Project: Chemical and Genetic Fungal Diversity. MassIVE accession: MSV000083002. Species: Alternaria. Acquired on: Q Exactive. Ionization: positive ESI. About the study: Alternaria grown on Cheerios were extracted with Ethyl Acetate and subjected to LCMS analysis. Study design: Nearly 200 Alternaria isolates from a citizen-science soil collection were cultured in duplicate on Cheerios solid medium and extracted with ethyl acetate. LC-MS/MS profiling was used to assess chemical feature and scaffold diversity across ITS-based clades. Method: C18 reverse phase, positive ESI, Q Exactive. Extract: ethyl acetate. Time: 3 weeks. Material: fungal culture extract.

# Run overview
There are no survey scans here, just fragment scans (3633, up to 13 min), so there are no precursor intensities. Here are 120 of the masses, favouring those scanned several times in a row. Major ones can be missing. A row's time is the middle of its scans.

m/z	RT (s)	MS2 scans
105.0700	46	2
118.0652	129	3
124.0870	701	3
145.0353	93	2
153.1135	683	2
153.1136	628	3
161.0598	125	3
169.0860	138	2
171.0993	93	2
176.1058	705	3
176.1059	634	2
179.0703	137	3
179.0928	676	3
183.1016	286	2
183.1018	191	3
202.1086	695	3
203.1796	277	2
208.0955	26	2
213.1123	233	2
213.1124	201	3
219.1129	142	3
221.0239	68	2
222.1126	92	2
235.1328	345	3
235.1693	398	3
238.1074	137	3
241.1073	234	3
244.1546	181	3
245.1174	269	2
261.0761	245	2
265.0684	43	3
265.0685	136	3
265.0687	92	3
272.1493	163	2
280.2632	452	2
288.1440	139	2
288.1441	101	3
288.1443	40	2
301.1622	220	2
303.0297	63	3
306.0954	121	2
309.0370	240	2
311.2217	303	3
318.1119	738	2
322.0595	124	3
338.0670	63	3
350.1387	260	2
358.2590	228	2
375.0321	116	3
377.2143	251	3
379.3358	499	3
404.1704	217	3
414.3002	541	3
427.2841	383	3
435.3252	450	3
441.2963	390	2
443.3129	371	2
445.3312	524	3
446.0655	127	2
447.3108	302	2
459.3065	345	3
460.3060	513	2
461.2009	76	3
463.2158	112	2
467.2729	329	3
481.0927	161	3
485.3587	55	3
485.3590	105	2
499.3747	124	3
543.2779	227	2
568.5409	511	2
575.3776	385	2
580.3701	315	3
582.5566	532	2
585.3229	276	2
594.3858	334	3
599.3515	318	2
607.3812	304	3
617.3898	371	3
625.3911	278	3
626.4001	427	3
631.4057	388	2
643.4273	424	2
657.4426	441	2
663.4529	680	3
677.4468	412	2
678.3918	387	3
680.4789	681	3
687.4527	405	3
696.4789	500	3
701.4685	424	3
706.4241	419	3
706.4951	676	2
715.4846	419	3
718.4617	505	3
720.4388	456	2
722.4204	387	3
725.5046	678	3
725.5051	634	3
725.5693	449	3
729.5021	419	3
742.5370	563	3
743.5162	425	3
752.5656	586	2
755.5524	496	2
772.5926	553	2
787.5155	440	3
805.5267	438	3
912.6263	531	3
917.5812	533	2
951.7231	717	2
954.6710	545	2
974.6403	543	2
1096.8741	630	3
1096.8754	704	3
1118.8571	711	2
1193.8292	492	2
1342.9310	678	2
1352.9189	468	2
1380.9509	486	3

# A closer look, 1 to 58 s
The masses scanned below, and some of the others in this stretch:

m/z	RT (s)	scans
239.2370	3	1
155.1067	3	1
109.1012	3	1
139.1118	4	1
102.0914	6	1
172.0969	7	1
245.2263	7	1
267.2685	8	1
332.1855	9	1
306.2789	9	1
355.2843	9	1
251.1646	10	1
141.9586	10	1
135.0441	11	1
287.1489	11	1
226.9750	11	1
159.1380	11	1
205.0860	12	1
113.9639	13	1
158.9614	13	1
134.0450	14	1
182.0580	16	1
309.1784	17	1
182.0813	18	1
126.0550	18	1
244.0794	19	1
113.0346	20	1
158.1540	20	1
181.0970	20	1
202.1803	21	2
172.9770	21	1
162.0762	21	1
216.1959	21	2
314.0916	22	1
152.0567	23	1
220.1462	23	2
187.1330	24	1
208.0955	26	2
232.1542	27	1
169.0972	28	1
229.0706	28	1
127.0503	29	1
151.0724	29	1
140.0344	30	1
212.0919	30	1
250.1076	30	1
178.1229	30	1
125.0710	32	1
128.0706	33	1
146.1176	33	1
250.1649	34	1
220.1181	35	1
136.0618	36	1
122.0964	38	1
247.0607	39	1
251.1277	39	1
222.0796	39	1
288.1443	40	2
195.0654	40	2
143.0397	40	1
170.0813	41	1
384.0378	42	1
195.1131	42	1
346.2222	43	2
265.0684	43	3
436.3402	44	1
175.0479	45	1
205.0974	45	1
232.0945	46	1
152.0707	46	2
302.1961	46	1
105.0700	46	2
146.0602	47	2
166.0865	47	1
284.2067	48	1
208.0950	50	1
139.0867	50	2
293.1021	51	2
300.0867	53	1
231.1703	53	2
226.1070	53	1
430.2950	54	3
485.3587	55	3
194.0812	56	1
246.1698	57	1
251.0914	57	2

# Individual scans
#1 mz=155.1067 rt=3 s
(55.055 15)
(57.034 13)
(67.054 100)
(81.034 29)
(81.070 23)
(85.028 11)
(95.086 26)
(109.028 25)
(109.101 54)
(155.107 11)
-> Likely formula C9H14O2 ([M+H]+, ion C9H15O2+). (p = 0.82).
Peaks: 55.055: C4H7+; 57.034: C3H5O+ loss of C6H10O; 67.054: C5H7+ loss of C4H8O2; 81.034: C5H5O+ loss of C4H10O; 81.070: C6H9+ loss of C3H6O2; 85.028: C4H5O2+ loss of C5H10; 95.086: C7H11+ loss of C2H4O2; 109.101: C8H13+ loss of CH2O2; 155.107: C9H15O2+ precursor

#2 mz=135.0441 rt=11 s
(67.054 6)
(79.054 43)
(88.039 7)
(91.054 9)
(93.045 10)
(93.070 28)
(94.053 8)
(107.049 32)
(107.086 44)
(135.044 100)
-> Composition C8H7O2+; not identified further.

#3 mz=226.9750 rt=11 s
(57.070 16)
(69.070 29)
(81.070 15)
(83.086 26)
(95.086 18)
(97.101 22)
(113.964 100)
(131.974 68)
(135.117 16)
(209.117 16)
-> Probably not a sample metabolite as such: iron adduct ion, FeC6H7N2O4+. (p = 0.68)

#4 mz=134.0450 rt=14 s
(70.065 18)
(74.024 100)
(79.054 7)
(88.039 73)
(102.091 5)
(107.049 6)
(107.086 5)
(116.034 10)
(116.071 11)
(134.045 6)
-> C4H7NO4, seen as [M+H]+; assigned to Aspartic acid, NC(CC(=O)O)C(=O)O. (p = 0.99).
Ranked candidates for C4H7NO4 [M+H]+: Aspartic acid, NC(CC(=O)O)C(=O)O: 0.99; something else: 0.01
Peaks: 74.024: C2H4NO2+ loss of C2H4O2; 88.039: C3H6NO2+ loss of CH2O2; 116.034: C4H6NO3+ loss of H2O; 134.045: C4H8NO4+ precursor

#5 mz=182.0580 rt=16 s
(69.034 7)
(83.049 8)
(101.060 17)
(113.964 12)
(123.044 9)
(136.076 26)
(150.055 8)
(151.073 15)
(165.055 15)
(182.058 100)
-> By mass alone: 123.044 C7H7O2+, 101.060 C5H9O2+, 69.034 C4H5O+.

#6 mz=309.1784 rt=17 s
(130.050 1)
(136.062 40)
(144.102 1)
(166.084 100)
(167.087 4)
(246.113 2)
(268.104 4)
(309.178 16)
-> Tentative composition C14H26N2NaO4+. (p = 0.89).
Peaks: 166.084: C7H13NNaO2+; 309.178: C14H26N2NaO4+ precursor

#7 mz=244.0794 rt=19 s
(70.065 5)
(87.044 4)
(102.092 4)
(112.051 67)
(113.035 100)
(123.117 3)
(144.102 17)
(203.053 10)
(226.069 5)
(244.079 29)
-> Composition C8H15NNaO6+; not identified further. A better scan would help confirm this.

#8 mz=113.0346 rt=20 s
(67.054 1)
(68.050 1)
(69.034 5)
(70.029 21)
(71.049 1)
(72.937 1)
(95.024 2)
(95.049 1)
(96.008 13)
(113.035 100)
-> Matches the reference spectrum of Uracil. Formula C4H4N2O2, ion [M+H]+, structure O=c1cc[nH]c(=O)[nH]1. No standard was run, so an isomer is possible. Compound class: Organoheterocyclic compounds / Diazines.
Peaks: 70.029: C3H4NO+ loss of HNCO; 95.024: C4H3N2O+ loss of H2O; 96.008: C4H2NO2+ loss of NH3; 113.035: C4H5N2O2+ precursor

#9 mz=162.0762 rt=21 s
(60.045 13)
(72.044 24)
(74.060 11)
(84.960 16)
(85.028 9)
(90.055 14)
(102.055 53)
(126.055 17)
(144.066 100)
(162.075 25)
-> Likely formula C6H11NO4 ([M+H]+, ion C6H12NO4+). (p = 0.90).
Peaks: 60.045: C2H6NO+; 72.044: C3H6NO+ loss of C3H6O3; 74.060: C3H8NO+ loss of C3H4O3; 85.028: C4H5O2+ loss of C2H7NO2; 90.055: C3H8NO2+ loss of C3H4O2; 102.055: C4H8NO2+ loss of C2H4O2; 126.055: C6H8NO2+ loss of 2 H2O; 144.066: C6H10NO3+ loss of H2O; 162.075: C6H12NO4+ precursor

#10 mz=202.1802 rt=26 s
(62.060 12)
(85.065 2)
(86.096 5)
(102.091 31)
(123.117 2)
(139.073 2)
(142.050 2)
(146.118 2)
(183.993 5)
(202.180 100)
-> Composition C11H24NO2+; not identified further. (p = 0.99).
Ranked candidates for C11H23NO2 [M+H]+: 4-Hydroxy-1-(2-hydroxyethyl)-2,2,6,6-tetramethylpiperidine, CC1(C)CC(O)CC(C)(C)N1CCO: 0.20; something else: 0.80
Peaks: 62.060: C2H8NO+; 85.065: C5H9O+; 86.096: C5H12N+; 102.091: C5H12NO+; 123.117: C9H15+; 146.118: C7H16NO2+ loss of C4H8; 202.180: C11H24NO2+ precursor

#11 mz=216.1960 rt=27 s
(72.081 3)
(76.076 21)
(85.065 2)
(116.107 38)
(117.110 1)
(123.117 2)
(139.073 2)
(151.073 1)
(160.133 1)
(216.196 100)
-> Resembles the [M+H]+ spectrum of 4-Hydroxy-1-(2-hydroxyethyl)-2,2,6,6-tetramethylpiperidine (CC1(C)CC(O)CC(C)(C)N1CCO, m/z 202.1802); the precursor differs by +CH2. Ion C12H26NO2+, neutral C12H25NO2. The scaffold is a hypothesis.
Peaks: 72.081: C4H10N+; 76.076: C3H10NO+; 85.065: C5H9O+; 116.107: C6H14NO+; 123.117: C9H15+; 216.196: C12H26NO2+ precursor

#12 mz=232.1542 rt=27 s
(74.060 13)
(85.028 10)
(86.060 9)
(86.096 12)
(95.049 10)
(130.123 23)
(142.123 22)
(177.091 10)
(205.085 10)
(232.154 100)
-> Composition C11H22NO4+; not identified further. (p = 0.97).
Ranked candidates for C11H23NO5 [M+H-H2O]+: CCCC(C)NC(C=O)C(O)C(O)C(O)CO: 0.08; 3,4,5,6-tetrahydroxy-2-(pentylamino)hexanal, CCCCCNC(C=O)C(O)C(O)C(O)CO: 0.05; something else: 0.87
Peaks: 74.060: C3H8NO+; 85.028: C4H5O2+; 86.060: C4H8NO+; 86.096: C5H12N+; 95.049: C6H7O+; 130.123: C7H16NO+; 142.123: C8H16NO+ loss of C3H6O3; 232.154: C11H22NO4+ precursor

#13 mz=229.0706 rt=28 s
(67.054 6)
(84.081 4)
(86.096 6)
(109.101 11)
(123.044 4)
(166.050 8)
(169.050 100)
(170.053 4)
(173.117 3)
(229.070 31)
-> Likely formula C10H12O6 ([M+H]+, ion C10H13O6+). (p = 0.82).
Peaks: 67.054: C5H7+; 169.050: C8H9O4+ loss of C2H4O2; 229.070: C10H13O6+ precursor

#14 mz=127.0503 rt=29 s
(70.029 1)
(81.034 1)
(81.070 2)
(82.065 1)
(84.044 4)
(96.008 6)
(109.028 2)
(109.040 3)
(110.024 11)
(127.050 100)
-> Likely formula C5H6N2O2 ([M+H]+, ion C5H7N2O2+). (p = 0.99). Likely class: Diazines.
Peaks: 70.029: C3H4NO+ loss of C2H3NO; 84.044: C4H6NO+ loss of HNCO; 96.008: C4H2NO2+ loss of CH5N; 109.040: C5H5N2O+ loss of H2O; 110.024: C5H4NO2+ loss of NH3; 127.050: C5H7N2O2+ precursor

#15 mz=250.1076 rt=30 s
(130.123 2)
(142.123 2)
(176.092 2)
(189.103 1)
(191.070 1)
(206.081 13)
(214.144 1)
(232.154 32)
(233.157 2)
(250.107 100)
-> Composition C13H16NO4+; not identified further. A better scan would help confirm this.

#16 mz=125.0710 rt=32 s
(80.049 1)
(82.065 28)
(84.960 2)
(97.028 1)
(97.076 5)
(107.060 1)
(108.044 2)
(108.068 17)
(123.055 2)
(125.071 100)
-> Likely formula C6H8N2O ([M+H]+, ion C6H9N2O+). (p = 0.94).
Ranked candidates: 1-hydroxy-2-methylpyridin-1-ium-4-amine, Cc1cc(N)cc[n+]1O as [M+H]+: 0.15; 4,6-dimethyl-1H-pyrimidin-2-one, Cc1cc(C)[nH]c(=O)n1 as [M+H]+: 0.07; 1-hydroxy-3-methylpyridin-1-ium-4-amine, Cc1c[n+](O)ccc1N as [M+H]+: 0.06; 2,5-Dimethylpyrazine 1-oxide, Cc1c[n+]([O-])c(C)cn1 as [M+H]+: 0.06; 1-hydroxy-4-methylpyridin-1-ium-2-amine, Cc1cc[n+](O)c(N)c1 as [M+H]+: 0.05; something else: 0.61
Peaks: 80.049: C5H6N+ loss of CH3NO; 82.065: C5H8N+ loss of HNCO; 97.076: C5H9N2+ loss of CO; 107.060: C6H7N2+ loss of H2O; 108.044: C6H6NO+ loss of NH3; 108.068: C6H8N2+•; 125.071: C6H9N2O+ precursor

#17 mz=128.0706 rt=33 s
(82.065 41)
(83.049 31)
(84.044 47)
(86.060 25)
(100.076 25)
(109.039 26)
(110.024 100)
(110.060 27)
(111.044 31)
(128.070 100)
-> Composition C6H10NO2+; not identified further. (p = 1.00).
Peaks: 82.065: C5H8N+ loss of CH2O2; 83.049: C5H7O+ loss of CH3NO; 84.044: C4H6NO+ loss of C2H4O; 86.060: C4H8NO+ loss of C2H2O; 100.076: C5H10NO+ loss of CO; 110.060: C6H8NO+ loss of H2O; 111.044: C6H7O2+ loss of NH3; 128.070: C6H10NO2+ precursor

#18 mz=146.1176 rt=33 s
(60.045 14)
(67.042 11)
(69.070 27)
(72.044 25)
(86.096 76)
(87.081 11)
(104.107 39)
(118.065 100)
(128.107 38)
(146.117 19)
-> Composition C7H16NO2+; not identified further. (p = 1.00).
Peaks: 60.045: C2H6NO+ loss of C5H10O; 69.070: C5H9+ loss of C2H7NO2; 72.044: C3H6NO+ loss of C4H10O; 86.096: C5H12N+ loss of C2H4O2; 87.081: C5H11O+ loss of C2H5NO; 104.107: C5H14NO+ loss of C2H2O; 128.107: C7H14NO+ loss of H2O; 146.117: C7H16NO2+ precursor

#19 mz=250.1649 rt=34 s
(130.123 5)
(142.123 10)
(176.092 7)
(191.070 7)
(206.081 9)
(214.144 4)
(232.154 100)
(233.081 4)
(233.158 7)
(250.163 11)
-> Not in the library, but it fragments like *NC(C=O)C(O)C(O)C(O)CO with * = one 10:1 alkyl chain offset by -68.0626 = -C5H8. Likely C11H23NO5, observed as [M+H]+. Treat the relationship as a lead only.
Peaks: 130.123: C7H16NO+; 142.123: C8H16NO+; 176.092: C7H14NO4+ loss of C4H10O; 214.144: C11H20NO3+ loss of 2 H2O; 232.154: C11H22NO4+ loss of H2O; 250.163: C11H24NO5+ precursor

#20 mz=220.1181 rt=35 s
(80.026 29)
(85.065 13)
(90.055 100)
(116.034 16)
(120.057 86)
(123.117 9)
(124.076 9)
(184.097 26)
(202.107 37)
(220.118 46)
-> Tentative: pantothenic acid (C9H17NO5, [M+H]+), C(C)(C)(CO)C(O)C(=O)NCCC(=O)O, or a close isomer. Class: Organic oxygen compounds / Organooxygen compounds.
Peaks: 85.065: C5H9O+; 90.055: C3H8NO2+; 116.034: C4H6NO3+; 124.076: C7H10NO+; 184.097: C9H14NO3+ loss of 2 H2O; 202.107: C9H16NO4+ loss of H2O; 220.118: C9H18NO5+ precursor

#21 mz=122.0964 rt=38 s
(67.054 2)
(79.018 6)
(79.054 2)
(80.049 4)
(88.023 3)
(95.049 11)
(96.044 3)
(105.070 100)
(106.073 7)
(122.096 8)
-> Composition C8H12N+; not identified further. (p = 1.00). Likely class: Benzene and substituted derivatives.
Peaks: 80.049: C5H6N+ loss of C3H6; 105.070: C8H9+ loss of NH3; 122.096: C8H12N+ precursor

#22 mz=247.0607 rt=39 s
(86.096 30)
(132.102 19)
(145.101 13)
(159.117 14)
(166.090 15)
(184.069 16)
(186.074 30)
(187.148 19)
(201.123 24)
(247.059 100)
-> By mass alone: 86.096 C5H12N+. Often a marker: 86.096 (leucine or isoleucine immonium); isomers are possible.

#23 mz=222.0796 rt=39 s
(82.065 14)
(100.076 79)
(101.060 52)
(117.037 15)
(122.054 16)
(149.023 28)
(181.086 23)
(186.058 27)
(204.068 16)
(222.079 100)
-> Likely formula C8H15NO4S ([M+H]+, ion C8H16NO4S+). (p = 0.94). Likely class: Carboxylic acids and derivatives.
Ranked candidates for C8H15NO4S [M+H]+: 5-[[(1R)-1-carboxy-2-sulfanylethyl]amino]pentanoic acid, O=C(O)CCCCNC(CS)C(=O)O: 0.15; something else: 0.85
Peaks: 82.065: C5H8N+; 100.076: C5H10NO+; 101.060: C5H9O2+; 117.037: C5H9OS+; 186.058: C8H12NO2S+ loss of 2 H2O; 204.068: C8H14NO3S+ loss of H2O; 222.079: C8H16NO4S+ precursor

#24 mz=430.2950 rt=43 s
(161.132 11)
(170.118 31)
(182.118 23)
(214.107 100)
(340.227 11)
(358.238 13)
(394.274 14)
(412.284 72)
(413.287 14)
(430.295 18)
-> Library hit: c1(O)c(C(=O)C2C3C(C)CC(C)CC3C=CC2C2(C)OC2C)c(O)n(C)c1C(C)CC; C26H39NO4; [M+H]+. A positional isomer or stereoisomer could give the same spectrum.
Peaks: 161.132: C12H17+; 170.118: C9H16NO2+ from *c1c(O)c(C(C)CC)n(C)c1O; 182.118: C10H16NO2+; 214.107: C10H16NO4+; 340.227: C22H30NO2+ loss of C4H10O2; 358.238: C22H32NO3+ from *C1C=CC2CC(C)CC(C)C2C1C(=O)c1c(O)c(C(C)CC)n(C)c1O; 394.274: C26H36NO2+ loss of 2 H2O; 412.284: C26H38NO3+ loss of H2O; 430.295: C26H40NO4+ precursor

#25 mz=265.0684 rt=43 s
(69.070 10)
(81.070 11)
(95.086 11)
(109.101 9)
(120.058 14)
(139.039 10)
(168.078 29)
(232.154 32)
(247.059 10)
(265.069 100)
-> Likely formula C11H14O6 ([M+Na]+, ion C11H14NaO6+). (p = 0.78).
Peaks: 69.070: C5H9+; 81.070: C6H9+; 95.086: C7H11+; 109.101: C8H13+; 120.058: C8H8O+•; 139.039: C7H7O3+; 168.078: C9H12O3+•; 265.069: C11H14NaO6+ precursor

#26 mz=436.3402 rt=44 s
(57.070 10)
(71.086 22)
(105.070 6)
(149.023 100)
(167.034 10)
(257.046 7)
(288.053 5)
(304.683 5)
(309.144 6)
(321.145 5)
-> Likely formula C26H42O4 ([M+NH4]+, ion C26H46NO4+). (p = 0.94). Likely class: Benzene and substituted derivatives.
Ranked candidates for C26H42O4 [M+NH4]+: Dinonyl phthalate, CCCCCCCCCOC(=O)c1ccccc1C(=O)OCCCCCCCCC: 0.04; Di(2,6-dimethyl-4-heptyl) phthalate, CC(C)CC(CC(C)C)OC(=O)c1ccccc1C(=O)OC(CC(C)C)CC(C)C: 0.04; bis(2-propylhexyl) benzene-1,4-dicarboxylate, CCCCC(CCC)COC(=O)c1ccc(C(=O)OCC(CCC)CCCC)cc1: 0.03; bis(3,5,5-trimethylhexyl) benzene-1,4-dicarboxylate, CC(CCOC(=O)c1ccc(C(=O)OCCC(C)CC(C)(C)C)cc1)CC(C)(C)C: 0.03; something else: 0.86
Peaks: 57.070: C4H9+; 71.086: C5H11+; 105.070: C8H9+; 149.023: C8H5O3+; 167.034: C8H7O4+

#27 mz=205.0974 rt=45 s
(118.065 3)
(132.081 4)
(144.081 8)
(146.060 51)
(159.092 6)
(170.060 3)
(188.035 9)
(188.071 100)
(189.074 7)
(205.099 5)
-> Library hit: Tryptophan; C11H12N2O2; [M+H]+; c12ccccc1c(CC(N)C(=O)O)c[nH]2. The isomer O=C(O)CNCc1c[nH]c2ccccc12 fits about as well. (Indoles and derivatives).
Peaks: 118.065: C8H8N+ loss of C3H5NO2; 132.081: C9H10N+ loss of C2H3NO2; 144.081: C10H10N+ loss of CH3NO2; 146.060: C9H8NO+ loss of C2H5NO; 159.092: C10H11N2+ loss of CH2O2; 170.060: C11H8NO+ loss of H2O + NH3; 188.071: C11H10NO2+ loss of NH3; 205.099: C11H13N2O2+ precursor

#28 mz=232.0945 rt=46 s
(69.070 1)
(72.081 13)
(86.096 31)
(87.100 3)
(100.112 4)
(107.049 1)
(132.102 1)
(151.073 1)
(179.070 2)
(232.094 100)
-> Likely formula C11H15NO3 ([M+Na]+, ion C11H15NNaO3+). This ion alone may not settle the call. (p = 0.77).
Peaks: 69.070: C5H9+; 72.081: C4H10N+; 86.096: C5H12N+; 107.049: C7H7O+; 151.073: C7H12NaO2+ loss of C4H3NO; 179.070: C10H11O3+ loss of CH4NNa; 232.094: C11H15NNaO3+ precursor

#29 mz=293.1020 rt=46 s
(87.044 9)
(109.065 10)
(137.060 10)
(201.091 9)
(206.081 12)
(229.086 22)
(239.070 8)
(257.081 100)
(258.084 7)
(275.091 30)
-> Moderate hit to Altenuene, COc1cc(O)c2c(c1)C1=CC(O)C(O)CC1(C)OC2=O; C15H16O6 as [M+H]+. The formula is firmer than the structure. Compound class: Organoheterocyclic compounds / Benzopyrans.
Peaks: 201.091: C13H13O2+ loss of C2H4O4; 229.086: C14H13O3+ loss of CH2O2 + H2O; 239.070: C15H11O3+ loss of 3 H2O; 257.081: C15H13O4+ loss of 2 H2O; 275.091: C15H15O5+ loss of H2O

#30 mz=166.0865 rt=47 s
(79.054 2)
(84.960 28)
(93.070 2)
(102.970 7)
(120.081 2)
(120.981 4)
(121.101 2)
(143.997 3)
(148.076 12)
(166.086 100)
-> Composition C9H12NO2+; not identified further.

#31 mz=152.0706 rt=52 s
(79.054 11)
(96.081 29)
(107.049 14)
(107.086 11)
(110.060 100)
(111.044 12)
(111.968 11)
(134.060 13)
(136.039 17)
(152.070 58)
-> Composition C8H10NO2+; not identified further. (p = 1.00).
Peaks: 79.054: C6H7+ loss of C2H3NO2; 96.081: C6H10N+ loss of C2O2; 107.049: C7H7O+ loss of CH3NO; 110.060: C6H8NO+ loss of C2H2O; 111.044: C6H7O2+ loss of C2H3N; 134.060: C8H8NO+ loss of H2O; 136.039: C7H6NO2+ loss of CH4; 152.070: C8H10NO2+ precursor

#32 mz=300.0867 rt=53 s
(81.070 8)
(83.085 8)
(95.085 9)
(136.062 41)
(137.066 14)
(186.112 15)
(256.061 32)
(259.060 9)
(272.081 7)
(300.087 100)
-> Tentative composition C16H14NO5+. A better scan would help confirm this.

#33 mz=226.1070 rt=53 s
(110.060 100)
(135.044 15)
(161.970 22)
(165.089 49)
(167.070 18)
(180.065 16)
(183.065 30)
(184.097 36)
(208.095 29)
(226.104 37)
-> Composition C11H16NO4+; not identified further. (p = 0.97).
Peaks: 110.060: C6H8NO+; 135.044: C8H7O2+ loss of C3H9NO2; 167.070: C9H11O3+ loss of C2H5NO; 180.065: C9H10NO3+ loss of C2H6O; 183.065: C9H11O4+ loss of C2H5N; 184.097: C9H14NO3+ loss of C2H2O

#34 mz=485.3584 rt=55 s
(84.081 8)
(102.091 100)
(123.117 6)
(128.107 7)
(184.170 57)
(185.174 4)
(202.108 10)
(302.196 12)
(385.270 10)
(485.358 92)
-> Likely formula C26H48N2O6 ([M+H]+, ion C26H49N2O6+). (p = 0.98). Likely class: Piperidines.
Ranked candidates for C26H48N2O6 [M+H]+: CC1(C)CC(OC(=O)CCC(=O)OC2CC(C)(C)N(CCO)C(C)(C)C2)CC(C)(C)N1CCO: 0.49; CCON1C(C)(C)CC(OC(=O)CCC(=O)OC2CC(C)(C)N(OCC)C(C)(C)C2)CC1(C)C: 0.05; something else: 0.46
Peaks: 84.081: C5H10N+; 102.091: C5H12NO+; 123.117: C9H15+; 128.107: C7H14NO+; 184.170: C11H22NO+; 202.108: C9H16NO4+; 302.196: C15H28NO5+; 385.270: C20H37N2O5+; 485.358: C26H49N2O6+ precursor

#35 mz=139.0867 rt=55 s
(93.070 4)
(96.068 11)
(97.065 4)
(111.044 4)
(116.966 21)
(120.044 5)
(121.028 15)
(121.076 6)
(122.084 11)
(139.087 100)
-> Composition C7H11N2O+; not identified further.

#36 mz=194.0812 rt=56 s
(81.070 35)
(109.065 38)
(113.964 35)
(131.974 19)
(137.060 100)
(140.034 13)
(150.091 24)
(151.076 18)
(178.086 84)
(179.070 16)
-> Composition C10H12NO3+; not identified further. (p = 0.96).
Peaks: 81.070: C6H9+; 109.065: C7H9O+ loss of C3H3NO2; 137.060: C8H9O2+ loss of C2H3NO; 140.034: C6H6NO3+ loss of C4H6; 150.091: C9H12NO+ loss of CO2; 151.076: C9H11O2+ loss of HNCO

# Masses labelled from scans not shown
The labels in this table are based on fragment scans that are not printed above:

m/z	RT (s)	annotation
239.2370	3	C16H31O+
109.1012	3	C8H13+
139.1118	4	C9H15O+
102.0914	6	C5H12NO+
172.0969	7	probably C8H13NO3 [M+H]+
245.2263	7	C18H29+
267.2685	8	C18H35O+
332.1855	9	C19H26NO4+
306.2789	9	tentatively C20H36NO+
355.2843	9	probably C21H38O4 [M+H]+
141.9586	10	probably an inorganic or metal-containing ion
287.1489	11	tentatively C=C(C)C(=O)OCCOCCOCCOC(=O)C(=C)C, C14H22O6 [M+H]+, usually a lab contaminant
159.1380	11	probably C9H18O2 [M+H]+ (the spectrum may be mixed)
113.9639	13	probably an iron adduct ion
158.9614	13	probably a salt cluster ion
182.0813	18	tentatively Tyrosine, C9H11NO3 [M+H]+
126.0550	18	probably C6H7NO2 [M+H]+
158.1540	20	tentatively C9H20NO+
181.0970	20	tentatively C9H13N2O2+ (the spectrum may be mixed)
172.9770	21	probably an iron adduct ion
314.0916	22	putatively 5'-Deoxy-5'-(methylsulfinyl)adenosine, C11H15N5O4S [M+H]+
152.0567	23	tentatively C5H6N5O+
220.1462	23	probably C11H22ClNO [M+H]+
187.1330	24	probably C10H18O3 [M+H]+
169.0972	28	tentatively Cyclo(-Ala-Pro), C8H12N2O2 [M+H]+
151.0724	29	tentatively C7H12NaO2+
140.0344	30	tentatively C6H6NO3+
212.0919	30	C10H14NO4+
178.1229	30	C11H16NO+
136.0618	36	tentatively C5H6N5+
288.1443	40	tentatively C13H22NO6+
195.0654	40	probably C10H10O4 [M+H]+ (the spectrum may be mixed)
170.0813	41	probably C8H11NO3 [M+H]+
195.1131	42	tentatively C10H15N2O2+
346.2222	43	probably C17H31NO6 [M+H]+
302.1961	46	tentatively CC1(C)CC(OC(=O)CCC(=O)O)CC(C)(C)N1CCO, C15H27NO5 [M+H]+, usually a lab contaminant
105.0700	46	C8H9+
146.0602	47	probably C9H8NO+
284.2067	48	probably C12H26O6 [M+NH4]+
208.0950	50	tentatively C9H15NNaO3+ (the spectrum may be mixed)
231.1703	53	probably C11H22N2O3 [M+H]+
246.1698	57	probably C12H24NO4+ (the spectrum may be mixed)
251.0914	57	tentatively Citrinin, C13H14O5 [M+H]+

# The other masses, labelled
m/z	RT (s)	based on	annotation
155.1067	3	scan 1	probably C9H14O2 [M+H]+
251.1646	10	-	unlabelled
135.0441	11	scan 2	probably C8H7O2+
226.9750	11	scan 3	probably an iron adduct ion
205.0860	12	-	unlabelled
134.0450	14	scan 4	Aspartic acid, C4H7NO4 [M+H]+
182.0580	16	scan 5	unlabelled
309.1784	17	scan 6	tentatively C14H26N2NaO4+
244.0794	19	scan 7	probably C8H15NNaO6+
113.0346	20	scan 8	putatively Uracil, C4H4N2O2 [M+H]+
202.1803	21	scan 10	C11H24NO2+
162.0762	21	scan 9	probably C6H11NO4 [M+H]+
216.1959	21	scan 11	probably C12H25NO2 [M+H]+
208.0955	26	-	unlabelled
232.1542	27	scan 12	C11H22NO4+
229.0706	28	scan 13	probably C10H12O6 [M+H]+
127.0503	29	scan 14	probably C5H6N2O2 [M+H]+
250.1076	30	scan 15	probably C13H16NO4+
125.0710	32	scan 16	probably C6H8N2O [M+H]+
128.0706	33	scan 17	C6H10NO2+
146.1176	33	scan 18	C7H16NO2+
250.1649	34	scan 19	probably C11H23NO5 [M+H]+
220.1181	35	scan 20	tentatively pantothenic acid or an isomer, C9H17NO5 [M+H]+
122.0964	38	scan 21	C8H12N+
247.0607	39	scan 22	unlabelled
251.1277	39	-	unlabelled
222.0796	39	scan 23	probably C8H15NO4S [M+H]+
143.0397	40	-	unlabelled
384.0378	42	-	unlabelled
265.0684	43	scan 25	probably C11H14O6 [M+Na]+
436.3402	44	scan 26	probably C26H42O4 [M+NH4]+
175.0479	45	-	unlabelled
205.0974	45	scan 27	putatively Tryptophan or an isomer, C11H12N2O2 [M+H]+
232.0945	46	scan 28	probably C11H15NO3 [M+Na]+
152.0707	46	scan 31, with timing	probably [M+H-H2O]+ of the molecule that gives 170.0813 (C8H11NO3)
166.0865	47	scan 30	probably C9H12NO2+
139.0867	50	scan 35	probably C7H11N2O+
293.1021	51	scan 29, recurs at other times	tentatively Altenuene or an isomer, C15H16O6 [M+H]+ (perhaps background, or a peak's tail)
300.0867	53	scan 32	tentatively C16H14NO5+
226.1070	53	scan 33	C11H16NO4+
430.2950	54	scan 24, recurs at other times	putatively CCC(C)c1c(O)c(C(=O)C2C3C(C)CC(C)CC3C=CC2C2(C)OC2C)c(O)n1C, C26H39NO4 [M+H]+ (perhaps background, or a peak's tail)
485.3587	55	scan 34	probably C26H48N2O6 [M+H]+
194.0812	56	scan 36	C10H12NO3+

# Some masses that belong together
- At 41 s, 2 masses probably come from one molecule, C8H11NO3: 170.0813 [M+H]+ and 152.0707 [M+H-H2O]+.